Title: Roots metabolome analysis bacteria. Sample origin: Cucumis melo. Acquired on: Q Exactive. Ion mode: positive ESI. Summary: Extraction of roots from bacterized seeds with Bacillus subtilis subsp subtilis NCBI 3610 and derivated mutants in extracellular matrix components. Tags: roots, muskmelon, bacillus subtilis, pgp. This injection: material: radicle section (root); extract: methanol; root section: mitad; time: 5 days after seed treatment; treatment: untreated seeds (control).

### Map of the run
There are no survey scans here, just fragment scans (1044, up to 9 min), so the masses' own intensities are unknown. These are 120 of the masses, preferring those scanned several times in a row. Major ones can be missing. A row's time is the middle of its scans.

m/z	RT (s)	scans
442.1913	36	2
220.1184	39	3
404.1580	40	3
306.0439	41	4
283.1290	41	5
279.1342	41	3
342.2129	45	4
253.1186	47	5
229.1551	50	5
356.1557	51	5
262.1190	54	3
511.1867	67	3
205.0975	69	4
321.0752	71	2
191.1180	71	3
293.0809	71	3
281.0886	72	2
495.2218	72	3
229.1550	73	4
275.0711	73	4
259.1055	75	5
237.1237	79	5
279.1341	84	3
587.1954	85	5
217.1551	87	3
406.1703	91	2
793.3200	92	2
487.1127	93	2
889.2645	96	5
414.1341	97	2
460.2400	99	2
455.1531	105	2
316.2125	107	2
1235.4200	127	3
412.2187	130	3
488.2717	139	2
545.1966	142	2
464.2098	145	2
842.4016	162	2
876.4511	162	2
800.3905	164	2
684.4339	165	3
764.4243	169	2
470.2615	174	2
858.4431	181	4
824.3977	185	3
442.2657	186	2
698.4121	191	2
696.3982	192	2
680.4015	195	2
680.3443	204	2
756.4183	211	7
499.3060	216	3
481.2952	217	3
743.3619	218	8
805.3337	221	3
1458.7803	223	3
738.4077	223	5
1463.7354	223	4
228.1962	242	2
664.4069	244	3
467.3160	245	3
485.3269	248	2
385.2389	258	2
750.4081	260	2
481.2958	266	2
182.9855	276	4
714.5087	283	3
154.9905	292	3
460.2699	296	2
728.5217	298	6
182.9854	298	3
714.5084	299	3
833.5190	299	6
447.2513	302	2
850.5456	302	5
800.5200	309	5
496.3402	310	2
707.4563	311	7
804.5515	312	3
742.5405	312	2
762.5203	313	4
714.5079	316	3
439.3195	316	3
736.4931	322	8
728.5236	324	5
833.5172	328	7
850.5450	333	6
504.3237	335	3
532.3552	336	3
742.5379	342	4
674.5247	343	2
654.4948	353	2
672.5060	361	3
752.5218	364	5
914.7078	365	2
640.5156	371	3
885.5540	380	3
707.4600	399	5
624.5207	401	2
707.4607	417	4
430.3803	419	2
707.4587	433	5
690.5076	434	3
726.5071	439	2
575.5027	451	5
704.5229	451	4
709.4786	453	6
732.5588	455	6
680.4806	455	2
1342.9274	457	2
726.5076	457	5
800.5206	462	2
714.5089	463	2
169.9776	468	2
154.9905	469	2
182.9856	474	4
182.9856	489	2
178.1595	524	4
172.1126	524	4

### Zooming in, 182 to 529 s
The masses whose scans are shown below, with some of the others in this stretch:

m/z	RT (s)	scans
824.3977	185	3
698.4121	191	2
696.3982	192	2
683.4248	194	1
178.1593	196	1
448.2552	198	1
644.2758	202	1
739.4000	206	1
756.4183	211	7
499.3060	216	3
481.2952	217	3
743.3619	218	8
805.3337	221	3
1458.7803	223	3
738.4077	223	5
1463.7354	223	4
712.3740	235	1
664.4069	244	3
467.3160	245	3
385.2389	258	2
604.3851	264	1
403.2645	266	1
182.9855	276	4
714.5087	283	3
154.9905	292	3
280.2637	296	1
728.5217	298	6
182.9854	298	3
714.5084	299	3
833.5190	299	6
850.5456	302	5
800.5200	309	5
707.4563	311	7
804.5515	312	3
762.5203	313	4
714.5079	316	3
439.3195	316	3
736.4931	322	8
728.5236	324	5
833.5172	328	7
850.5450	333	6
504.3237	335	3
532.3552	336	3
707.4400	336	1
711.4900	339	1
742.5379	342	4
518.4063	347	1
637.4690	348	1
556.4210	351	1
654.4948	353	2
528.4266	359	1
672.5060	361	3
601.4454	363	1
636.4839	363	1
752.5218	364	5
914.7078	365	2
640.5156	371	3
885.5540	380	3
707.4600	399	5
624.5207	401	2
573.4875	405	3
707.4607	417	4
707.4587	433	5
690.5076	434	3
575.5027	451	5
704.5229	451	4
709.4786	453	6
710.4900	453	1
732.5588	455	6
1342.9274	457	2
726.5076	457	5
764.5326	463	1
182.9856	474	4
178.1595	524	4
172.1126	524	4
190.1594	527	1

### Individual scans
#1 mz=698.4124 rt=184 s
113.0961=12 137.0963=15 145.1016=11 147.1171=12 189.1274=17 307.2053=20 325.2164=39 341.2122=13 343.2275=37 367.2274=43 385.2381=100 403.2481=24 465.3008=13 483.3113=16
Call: Likely formula C36H56O12 ([M+NH4]+, ion C36H60NO12+).
Annotated peaks: 113.0961 = C7H13O+; 137.0963 = C9H13O+; 145.1016 = C11H13+; 147.1171 = C11H15+; 189.1274 = C13H17O+; 307.2053 = C22H27O+; 325.2164 = C22H29O2+; 341.2122 = C22H29O3+; 343.2275 = C22H31O3+; 367.2274 = C24H31O3+; 385.2381 = C24H33O4+; 403.2481 = C24H35O5+
Chance of each structure for C36H56O12 [M+NH4]+: CC(C)(O)C=CC(O)C(C)(O)C1C(O)CC2(C)C3CC=C4C(CC(OC5OC(CO)C(O)C(O)C5O)C(=O)C4(C)C)C3(C)C(=O)CC12C (in silico): 0.11; CC1(C)C(=O)C(OC2OC(CO)C(O)C(O)C2O)CC2C1=CCC1C2(C)C(=O)CC2(C)C(C3(C)OC(C(C)(C)O)CC3O)C(O)CC12C: 0.06; CC(=CC1CC(C)(O)C2C(CC3(C)C4C(O)C=C5C(CC(OC6OC(CO)C(O)C(O)C6O)C(O)C5(C)C)C4(C)C(=O)CC23C)O1)CO: 0.04; something else: 0.79

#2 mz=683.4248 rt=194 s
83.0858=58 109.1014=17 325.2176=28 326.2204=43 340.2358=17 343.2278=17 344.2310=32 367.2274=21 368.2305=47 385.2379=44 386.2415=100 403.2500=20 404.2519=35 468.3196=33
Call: Fragments with one fitting formula: 109.1014 C8H13+, 83.0858 C6H11+.

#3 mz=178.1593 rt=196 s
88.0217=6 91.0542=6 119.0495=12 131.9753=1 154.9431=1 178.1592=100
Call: Tentative composition C12H20N+.

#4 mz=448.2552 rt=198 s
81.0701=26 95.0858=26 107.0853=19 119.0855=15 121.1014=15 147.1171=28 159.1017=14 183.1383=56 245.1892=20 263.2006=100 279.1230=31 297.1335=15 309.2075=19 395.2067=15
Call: Candidate ion formulas, none certain: C21H38NO9+ 0.71. The first would be C21H34O9 as [M+NH4]+. If C21H38NO9+: fragment formulas: 395.2067 C21H31O7+, 309.2075 C18H29O4+, 263.2006 C17H27O2+, 245.1892 C17H25O+, 183.1383 C11H19O2+, 159.1017 C8H15O3+, 147.1171 C11H15+, 121.1014 C9H13+, 119.0855 C9H11+, 107.0853 C8H11+, 95.0858 C7H11+, 81.0701 C6H9+.

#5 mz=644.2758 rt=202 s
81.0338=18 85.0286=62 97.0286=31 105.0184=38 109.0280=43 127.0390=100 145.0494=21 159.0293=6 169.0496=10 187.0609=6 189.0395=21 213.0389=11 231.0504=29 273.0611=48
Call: Fragments with one fitting formula: 127.0390 C6H7O3+, 105.0184 C3H5O4+, 97.0286 C5H5O2+, 85.0286 C4H5O2+, 81.0338 C5H5O+.

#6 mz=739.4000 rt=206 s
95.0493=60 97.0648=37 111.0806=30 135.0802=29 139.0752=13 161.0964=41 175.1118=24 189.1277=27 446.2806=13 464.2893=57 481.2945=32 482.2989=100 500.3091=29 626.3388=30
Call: Fragments with one fitting formula: 111.0806 C7H11O+, 97.0648 C6H9O+, 95.0493 C6H7O+.

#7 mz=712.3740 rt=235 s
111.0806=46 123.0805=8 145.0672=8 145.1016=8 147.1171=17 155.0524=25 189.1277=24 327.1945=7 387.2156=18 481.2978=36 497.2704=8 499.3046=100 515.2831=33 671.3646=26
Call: Likely formula C36H54O11S ([M+NH4]+, ion C36H58NO11S+).
Annotated peaks: 111.0806 = C7H11O+; 123.0805 = C8H11O+; 145.1016 = C11H13+; 147.1171 = C11H15+; 155.0524 = C8H11OS+; 189.1277 = C13H17O+; 327.1945 = C21H27O3+

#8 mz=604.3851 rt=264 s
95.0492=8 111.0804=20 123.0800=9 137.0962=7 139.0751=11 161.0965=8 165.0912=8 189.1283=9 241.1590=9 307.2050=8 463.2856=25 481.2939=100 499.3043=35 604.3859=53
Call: The ion is C34H54NO8+. Some main peaks are unassigned, so the spectrum may be mixed.

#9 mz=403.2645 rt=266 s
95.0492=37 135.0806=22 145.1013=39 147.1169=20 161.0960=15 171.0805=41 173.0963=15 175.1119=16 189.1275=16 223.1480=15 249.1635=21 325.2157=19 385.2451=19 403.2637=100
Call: Candidate ion formulas, none certain: C28H35O2+ 0.70. If C28H35O2+: peaks explained: 325.2157 C22H29O2+, 249.1635 C19H21+, 223.1480 C17H19+, 189.1275 C13H17O+, 175.1119 C12H15O+, 173.0963 C12H13O+, 171.0805 C12H11O+, 161.0960 C11H13O+, 147.1169 C11H15+, 145.1013 C11H13+, 135.0806 C9H11O+, 95.0492 C6H7O+.

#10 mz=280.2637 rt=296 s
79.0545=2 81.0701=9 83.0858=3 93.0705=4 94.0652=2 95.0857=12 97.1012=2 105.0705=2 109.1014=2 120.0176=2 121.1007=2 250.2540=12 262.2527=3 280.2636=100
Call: Tentatively the lipid SPB 18:2;O2 (C18H35NO2, [M+H-H2O]+).
Annotated peaks: 79.0545 = C6H7+; 81.0701 = C6H9+; 83.0858 = C6H11+; 93.0705 = C7H9+; 94.0652 = C6H8N+; 95.0857 = C7H11+; 97.1012 = C7H13+; 105.0705 = C8H9+; 109.1014 = C8H13+; 121.1007 = C9H13+; 250.2540 = C17H32N+ (loss of CH2O); 262.2527 = C18H32N+ (loss of H2O); 280.2636 = C18H34NO+ (precursor)

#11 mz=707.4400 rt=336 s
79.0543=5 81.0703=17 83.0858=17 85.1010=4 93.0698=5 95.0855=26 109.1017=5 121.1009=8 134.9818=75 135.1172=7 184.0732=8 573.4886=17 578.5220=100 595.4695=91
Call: Fragments with one fitting formula: 135.1172 C10H15+, 121.1009 C9H13+, 95.0855 C7H11+, 83.0858 C6H11+, 81.0703 C6H9+, 79.0543 C6H7+.

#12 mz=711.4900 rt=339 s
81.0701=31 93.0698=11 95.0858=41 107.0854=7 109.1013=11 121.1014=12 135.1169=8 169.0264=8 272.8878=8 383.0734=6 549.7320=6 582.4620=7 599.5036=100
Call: Fragments with one fitting formula: 135.1169 C10H15+, 121.1014 C9H13+, 109.1013 C8H13+, 107.0854 C8H11+, 95.0858 C7H11+, 93.0698 C7H9+, 81.0701 C6H9+.

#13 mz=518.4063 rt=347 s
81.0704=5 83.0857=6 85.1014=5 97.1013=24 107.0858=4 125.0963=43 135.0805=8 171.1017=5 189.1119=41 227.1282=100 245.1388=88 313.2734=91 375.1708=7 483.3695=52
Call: The ion is C28H56NO7+. Likely class: Glycerolipids.
Annotated peaks: 81.0704 = C6H9+; 83.0857 = C6H11+; 85.1014 = C6H13+; 97.1013 = C7H13+; 107.0858 = C8H11+; 125.0963 = C8H13O+; 135.0805 = C9H11O+; 171.1017 = C9H15O3+; 189.1119 = C9H17O4+; 227.1282 = C12H19O4+; 245.1388 = C12H21O5+; 313.2734 = C19H37O3+; 483.3695 = C28H51O6+ (loss of H2O + NH3)

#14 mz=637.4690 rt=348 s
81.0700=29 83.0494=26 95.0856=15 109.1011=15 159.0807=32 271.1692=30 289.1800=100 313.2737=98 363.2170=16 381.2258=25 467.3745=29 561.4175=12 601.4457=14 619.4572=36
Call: Tentative composition C37H65O8+.
Annotated peaks: 81.0700 = C6H9+; 83.0494 = C5H7O+; 95.0856 = C7H11+; 109.1011 = C8H13+; 159.0807 = C11H11O+; 271.1692 = C18H23O2+; 289.1800 = C18H25O3+; 313.2737 = C19H37O3+; 363.2170 = C21H31O5+; 381.2258 = C21H33O6+; 467.3745 = C28H51O5+; 561.4175 = C34H57O6+ (loss of C3H8O2); 601.4457 = C37H61O6+ (loss of 2 H2O); 619.4572 = C37H63O7+ (loss of H2O)

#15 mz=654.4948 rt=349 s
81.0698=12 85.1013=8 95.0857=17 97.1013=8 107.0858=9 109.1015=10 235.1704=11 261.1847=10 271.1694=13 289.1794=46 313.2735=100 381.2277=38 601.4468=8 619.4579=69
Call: Tentative composition C37H68NO8+.
Annotated peaks: 81.0698 = C6H9+; 85.1013 = C6H13+; 95.0857 = C7H11+; 97.1013 = C7H13+; 107.0858 = C8H11+; 109.1015 = C8H13+; 235.1704 = C15H23O2+; 261.1847 = C17H25O2+; 271.1694 = C18H23O2+; 289.1794 = C18H25O3+; 313.2735 = C19H37O3+; 381.2277 = C21H33O6+; 601.4468 = C37H61O6+ (loss of 2 H2O + NH3); 619.4579 = C37H63O7+ (loss of H2O + NH3)

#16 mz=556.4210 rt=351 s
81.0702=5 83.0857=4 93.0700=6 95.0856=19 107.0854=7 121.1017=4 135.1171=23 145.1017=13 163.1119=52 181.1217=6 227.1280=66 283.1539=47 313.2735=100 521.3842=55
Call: Likely formula C31H54O7 ([M+NH4]+, ion C31H58NO7+).
Annotated peaks: 81.0702 = C6H9+; 83.0857 = C6H11+; 93.0700 = C7H9+; 95.0856 = C7H11+; 107.0854 = C8H11+; 121.1017 = C9H13+; 135.1171 = C10H15+; 145.1017 = C11H13+; 163.1119 = C11H15O+; 181.1217 = C11H17O2+; 227.1280 = C12H19O4+; 283.1539 = C15H23O5+; 313.2735 = C19H37O3+; 521.3842 = C31H53O6+ (loss of H2O + NH3)

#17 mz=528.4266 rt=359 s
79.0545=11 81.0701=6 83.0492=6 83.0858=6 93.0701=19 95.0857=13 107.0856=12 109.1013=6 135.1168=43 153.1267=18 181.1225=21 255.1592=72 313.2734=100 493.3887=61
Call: Tentative composition C30H58NO6+.
Annotated peaks: 79.0545 = C6H7+; 81.0701 = C6H9+; 83.0492 = C5H7O+; 83.0858 = C6H11+; 93.0701 = C7H9+; 95.0857 = C7H11+; 107.0856 = C8H11+; 109.1013 = C8H13+; 135.1168 = C10H15+; 153.1267 = C10H17O+; 181.1225 = C11H17O2+; 255.1592 = C14H23O4+; 313.2734 = C19H37O3+; 493.3887 = C30H53O5+ (loss of H2O + NH3)

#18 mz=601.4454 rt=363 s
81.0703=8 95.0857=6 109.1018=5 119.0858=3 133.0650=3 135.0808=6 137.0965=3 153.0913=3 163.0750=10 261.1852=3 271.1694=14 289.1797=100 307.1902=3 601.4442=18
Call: Tentative composition C37H61O6+. Another ion of the same compound would help confirm this.
Annotated peaks: 81.0703 = C6H9+; 95.0857 = C7H11+; 109.1018 = C8H13+; 135.0808 = C9H11O+; 163.0750 = C10H11O2+; 271.1694 = C18H23O2+; 289.1797 = C18H25O3+; 601.4442 = C37H61O6+ (precursor)

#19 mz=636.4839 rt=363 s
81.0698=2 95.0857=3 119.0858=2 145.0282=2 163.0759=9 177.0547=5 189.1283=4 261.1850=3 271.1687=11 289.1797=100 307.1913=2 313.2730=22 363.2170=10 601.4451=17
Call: Tentative composition C37H66NO7+.
Annotated peaks: 163.0759 = C10H11O2+; 177.0547 = C10H9O3+; 189.1283 = C13H17O+; 271.1687 = C18H23O2+; 289.1797 = C18H25O3+; 313.2730 = C19H37O3+; 363.2170 = C21H31O5+; 601.4451 = C37H61O6+ (loss of H2O + NH3)

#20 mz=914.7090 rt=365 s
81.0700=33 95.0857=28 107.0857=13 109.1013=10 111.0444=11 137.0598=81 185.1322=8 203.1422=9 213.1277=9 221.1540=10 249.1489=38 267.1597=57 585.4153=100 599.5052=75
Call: Fragments with one fitting formula: 111.0444 C6H7O2+, 109.1013 C8H13+, 107.0857 C8H11+, 95.0857 C7H11+, 81.0700 C6H9+.

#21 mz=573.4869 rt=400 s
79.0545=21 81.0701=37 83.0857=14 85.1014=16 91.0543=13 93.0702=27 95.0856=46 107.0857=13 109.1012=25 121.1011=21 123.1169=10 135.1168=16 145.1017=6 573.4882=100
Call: Candidate ion formulas, none certain: C37H65O4+ 0.69; C32H65N2O6+ 0.09. If C37H65O4+: fragments: 145.1017 C11H13+, 135.1168 C10H15+, 123.1169 C9H15+, 121.1011 C9H13+, 109.1012 C8H13+, 107.0857 C8H11+, 95.0856 C7H11+, 93.0702 C7H9+, 91.0543 C7H7+, 85.1014 C6H13+, 83.0857 C6H11+, 81.0701 C6H9+, 79.0545 C6H7+.

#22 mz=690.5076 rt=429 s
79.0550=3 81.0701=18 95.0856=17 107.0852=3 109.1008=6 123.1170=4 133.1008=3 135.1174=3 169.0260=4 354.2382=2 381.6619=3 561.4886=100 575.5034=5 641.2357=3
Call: Likely formula C37H69O8P ([M+NH4]+, ion C37H73NO8P+).
Annotated peaks: 81.0701 = C6H9+; 95.0856 = C7H11+; 109.1008 = C8H13+; 561.4886 = C36H65O4+
Chance of each structure for C37H69O8P [M+NH4]+: CCCCCC=CCC=CCCCCCCCC(=O)OC(COC(=O)CCCCCCCCCCCCCC)COP(=O)(O)OC: 0.47; CCCCCC=CCC=CCCCCCCCCCC(=O)OC(COC(=O)CCCCCCCCCCCC)COP(=O)(O)OC: 0.05; CCCC=CCC=CCCCCCCCC(=O)OC(COC(=O)CCCCCCCCCCCCCCCC)COP(=O)(O)OC: 0.04; CCCCCC=CCC=CCCCCCCCC(=O)OCC(COP(=O)(O)OC)OC(=O)CCCCCCCCCCCCCC (in silico): 0.03; something else: 0.41

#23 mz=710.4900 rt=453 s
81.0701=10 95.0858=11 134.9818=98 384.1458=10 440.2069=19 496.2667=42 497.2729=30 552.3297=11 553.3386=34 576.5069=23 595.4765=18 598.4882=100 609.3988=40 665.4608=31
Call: Fragments with one fitting formula: 95.0858 C7H11+, 81.0701 C6H9+.

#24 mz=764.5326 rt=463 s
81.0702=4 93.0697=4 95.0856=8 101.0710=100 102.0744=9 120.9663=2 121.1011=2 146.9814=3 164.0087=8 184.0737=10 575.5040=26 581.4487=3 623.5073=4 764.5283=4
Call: Fragments with one fitting formula: 101.0710 C4H9N2O+, 95.0856 C7H11+.

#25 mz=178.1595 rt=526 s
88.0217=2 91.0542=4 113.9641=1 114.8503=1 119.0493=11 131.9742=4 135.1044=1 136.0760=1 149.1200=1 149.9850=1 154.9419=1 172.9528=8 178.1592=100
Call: Fragments with one fitting formula: 91.0542 C7H7+.

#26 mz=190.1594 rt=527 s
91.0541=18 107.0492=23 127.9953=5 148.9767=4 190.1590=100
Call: Tentative composition C13H20N+.

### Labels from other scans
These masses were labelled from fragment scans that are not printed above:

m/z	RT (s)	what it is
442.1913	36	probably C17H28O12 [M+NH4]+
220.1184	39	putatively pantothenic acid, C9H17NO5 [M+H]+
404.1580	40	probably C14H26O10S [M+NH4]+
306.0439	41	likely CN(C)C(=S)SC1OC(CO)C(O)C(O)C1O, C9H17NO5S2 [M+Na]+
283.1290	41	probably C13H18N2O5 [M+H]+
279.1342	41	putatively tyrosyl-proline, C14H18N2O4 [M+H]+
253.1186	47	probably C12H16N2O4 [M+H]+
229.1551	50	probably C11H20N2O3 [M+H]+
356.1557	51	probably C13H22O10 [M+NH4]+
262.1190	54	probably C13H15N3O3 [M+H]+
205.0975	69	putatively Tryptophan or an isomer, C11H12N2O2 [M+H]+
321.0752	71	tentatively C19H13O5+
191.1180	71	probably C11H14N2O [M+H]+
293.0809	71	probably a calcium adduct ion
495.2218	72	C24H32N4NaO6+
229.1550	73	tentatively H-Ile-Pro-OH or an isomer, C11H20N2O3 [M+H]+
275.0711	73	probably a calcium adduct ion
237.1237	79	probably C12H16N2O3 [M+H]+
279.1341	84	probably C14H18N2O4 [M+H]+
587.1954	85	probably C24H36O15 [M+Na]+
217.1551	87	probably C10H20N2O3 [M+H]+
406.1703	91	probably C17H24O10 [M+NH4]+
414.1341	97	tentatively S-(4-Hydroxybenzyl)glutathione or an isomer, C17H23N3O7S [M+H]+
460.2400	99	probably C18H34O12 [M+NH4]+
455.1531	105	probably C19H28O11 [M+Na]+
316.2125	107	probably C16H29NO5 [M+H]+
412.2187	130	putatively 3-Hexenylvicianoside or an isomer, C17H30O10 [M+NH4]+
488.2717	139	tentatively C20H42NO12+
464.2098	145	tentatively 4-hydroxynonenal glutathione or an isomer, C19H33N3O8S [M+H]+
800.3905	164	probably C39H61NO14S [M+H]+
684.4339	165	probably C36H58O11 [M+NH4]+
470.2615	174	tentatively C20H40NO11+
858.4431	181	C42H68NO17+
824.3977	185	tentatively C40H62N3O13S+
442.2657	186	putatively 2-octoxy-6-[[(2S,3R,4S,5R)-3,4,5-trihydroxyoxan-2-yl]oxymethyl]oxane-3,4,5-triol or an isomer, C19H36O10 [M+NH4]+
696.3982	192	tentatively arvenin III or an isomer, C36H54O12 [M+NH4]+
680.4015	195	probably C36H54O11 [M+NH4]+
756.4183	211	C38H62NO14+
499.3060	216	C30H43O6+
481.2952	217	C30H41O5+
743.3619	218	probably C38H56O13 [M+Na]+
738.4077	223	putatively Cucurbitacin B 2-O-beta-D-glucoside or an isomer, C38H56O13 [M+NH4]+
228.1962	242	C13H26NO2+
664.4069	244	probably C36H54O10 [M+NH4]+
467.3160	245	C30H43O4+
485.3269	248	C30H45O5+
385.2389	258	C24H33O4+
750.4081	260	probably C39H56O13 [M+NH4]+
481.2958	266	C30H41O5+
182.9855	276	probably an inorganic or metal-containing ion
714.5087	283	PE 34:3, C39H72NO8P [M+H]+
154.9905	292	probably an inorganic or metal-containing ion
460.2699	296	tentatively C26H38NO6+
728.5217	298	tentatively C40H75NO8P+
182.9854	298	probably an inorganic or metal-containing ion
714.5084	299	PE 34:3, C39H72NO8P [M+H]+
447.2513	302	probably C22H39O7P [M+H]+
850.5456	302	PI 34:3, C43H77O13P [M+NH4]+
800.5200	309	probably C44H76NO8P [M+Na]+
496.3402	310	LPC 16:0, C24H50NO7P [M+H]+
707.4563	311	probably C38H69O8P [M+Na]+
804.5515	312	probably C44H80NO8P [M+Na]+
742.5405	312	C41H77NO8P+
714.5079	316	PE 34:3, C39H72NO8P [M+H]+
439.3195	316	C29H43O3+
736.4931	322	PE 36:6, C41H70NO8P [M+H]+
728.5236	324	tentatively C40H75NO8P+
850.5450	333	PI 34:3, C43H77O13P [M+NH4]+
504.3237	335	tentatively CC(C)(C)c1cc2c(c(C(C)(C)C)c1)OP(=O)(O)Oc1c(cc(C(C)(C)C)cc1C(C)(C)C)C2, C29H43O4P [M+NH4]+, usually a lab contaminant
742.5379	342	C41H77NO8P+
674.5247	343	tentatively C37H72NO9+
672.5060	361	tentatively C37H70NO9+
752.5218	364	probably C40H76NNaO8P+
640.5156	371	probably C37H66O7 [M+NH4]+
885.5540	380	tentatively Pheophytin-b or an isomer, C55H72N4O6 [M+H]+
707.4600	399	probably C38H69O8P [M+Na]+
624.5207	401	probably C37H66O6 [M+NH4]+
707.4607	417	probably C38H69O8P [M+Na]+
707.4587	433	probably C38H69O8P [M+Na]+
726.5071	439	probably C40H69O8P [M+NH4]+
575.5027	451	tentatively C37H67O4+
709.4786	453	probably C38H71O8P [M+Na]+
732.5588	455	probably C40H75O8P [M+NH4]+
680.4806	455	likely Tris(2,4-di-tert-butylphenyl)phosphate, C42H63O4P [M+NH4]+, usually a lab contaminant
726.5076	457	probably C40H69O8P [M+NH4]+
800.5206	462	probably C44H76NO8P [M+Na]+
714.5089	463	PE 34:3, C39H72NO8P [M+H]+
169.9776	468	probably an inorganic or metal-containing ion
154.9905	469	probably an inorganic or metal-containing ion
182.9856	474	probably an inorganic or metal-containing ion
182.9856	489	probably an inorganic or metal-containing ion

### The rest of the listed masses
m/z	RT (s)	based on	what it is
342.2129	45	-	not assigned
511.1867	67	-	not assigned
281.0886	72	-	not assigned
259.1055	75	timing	probably [M+Na]+ of the molecule that gives 237.1237 (C12H16N2O3)
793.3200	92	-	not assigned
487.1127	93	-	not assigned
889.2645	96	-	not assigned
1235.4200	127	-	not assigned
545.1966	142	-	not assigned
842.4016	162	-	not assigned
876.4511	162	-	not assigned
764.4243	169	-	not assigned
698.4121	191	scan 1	probably C36H56O12 [M+NH4]+
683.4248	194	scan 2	not assigned
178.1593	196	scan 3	tentatively C12H20N+
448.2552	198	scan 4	not assigned
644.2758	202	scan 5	not assigned
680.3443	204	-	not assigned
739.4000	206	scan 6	not assigned
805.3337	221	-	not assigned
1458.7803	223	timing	probably [2M+NH4]+ of the molecule that gives 738.4077 (putatively Cucurbitacin B 2-O-beta-D-glucoside or an isomer)
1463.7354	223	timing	probably [2M+Na]+ of the molecule that gives 738.4077 (putatively Cucurbitacin B 2-O-beta-D-glucoside or an isomer)
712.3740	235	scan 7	probably C36H54O11S [M+NH4]+
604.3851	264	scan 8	probably C34H54NO8+ (the spectrum may be mixed)
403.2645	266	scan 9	not assigned
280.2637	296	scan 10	tentatively SPB 18:2;O2, C18H35NO2 [M+H-H2O]+
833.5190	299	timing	probably [M+H]+ of the molecule that gives 850.5456 (PI 34:3)
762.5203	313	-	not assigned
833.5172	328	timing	probably [M+H]+ of the molecule that gives 850.5450 (PI 34:3)
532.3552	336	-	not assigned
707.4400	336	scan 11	not assigned
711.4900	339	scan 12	not assigned
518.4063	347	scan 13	C28H56NO7+
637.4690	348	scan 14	tentatively C37H65O8+
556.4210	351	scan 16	probably C31H54O7 [M+NH4]+
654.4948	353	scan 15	tentatively C37H68NO8+
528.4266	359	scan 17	tentatively C30H58NO6+
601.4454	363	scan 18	tentatively C37H61O6+
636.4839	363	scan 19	tentatively C37H66NO7+
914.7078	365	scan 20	not assigned
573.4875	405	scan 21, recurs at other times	not assigned (perhaps background, or a peak's tail)
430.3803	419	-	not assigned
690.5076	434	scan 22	probably C37H69O8P [M+NH4]+
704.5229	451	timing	probably [M+NH4]+ of the molecule that gives 709.4786 (C38H71O8P)
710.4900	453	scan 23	not assigned
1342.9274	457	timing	probably [2M+NH4]+ of the molecule that gives 680.4806 (likely Tris(2,4-di-tert-butylphenyl)phosphate), usually a lab contaminant
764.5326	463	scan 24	not assigned
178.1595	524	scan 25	not assigned
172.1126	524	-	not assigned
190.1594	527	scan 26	tentatively C13H20N+

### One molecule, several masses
- At 79 s, 2 masses probably come from one molecule, C12H16N2O3: 237.1237 [M+H]+ and 259.1055 [M+Na]+.
- At 223 s, 3 masses probably come from one molecule, putatively Cucurbitacin B 2-O-beta-D-glucoside or an isomer (C38H56O13): 738.4077 [M+NH4]+, 1463.7354 [2M+Na]+ and 1458.7803 [2M+NH4]+.
- At 302 s, 2 masses probably come from one molecule, PI 34:3 (C43H77O13P): 850.5456 [M+NH4]+ and 833.5190 [M+H]+.
- At 333 s, 2 masses probably come from one molecule, PI 34:3 (C43H77O13P): 850.5450 [M+NH4]+ and 833.5172 [M+H]+.
- At 453 s, 2 masses probably come from one molecule, C38H71O8P: 709.4786 [M+Na]+ and 704.5229 [M+NH4]+.
- At 455 s, 2 masses probably come from one molecule, likely Tris(2,4-di-tert-butylphenyl)phosphate (C42H63O4P), usually a lab contaminant: 680.4806 [M+NH4]+ and 1342.9274 [2M+NH4]+.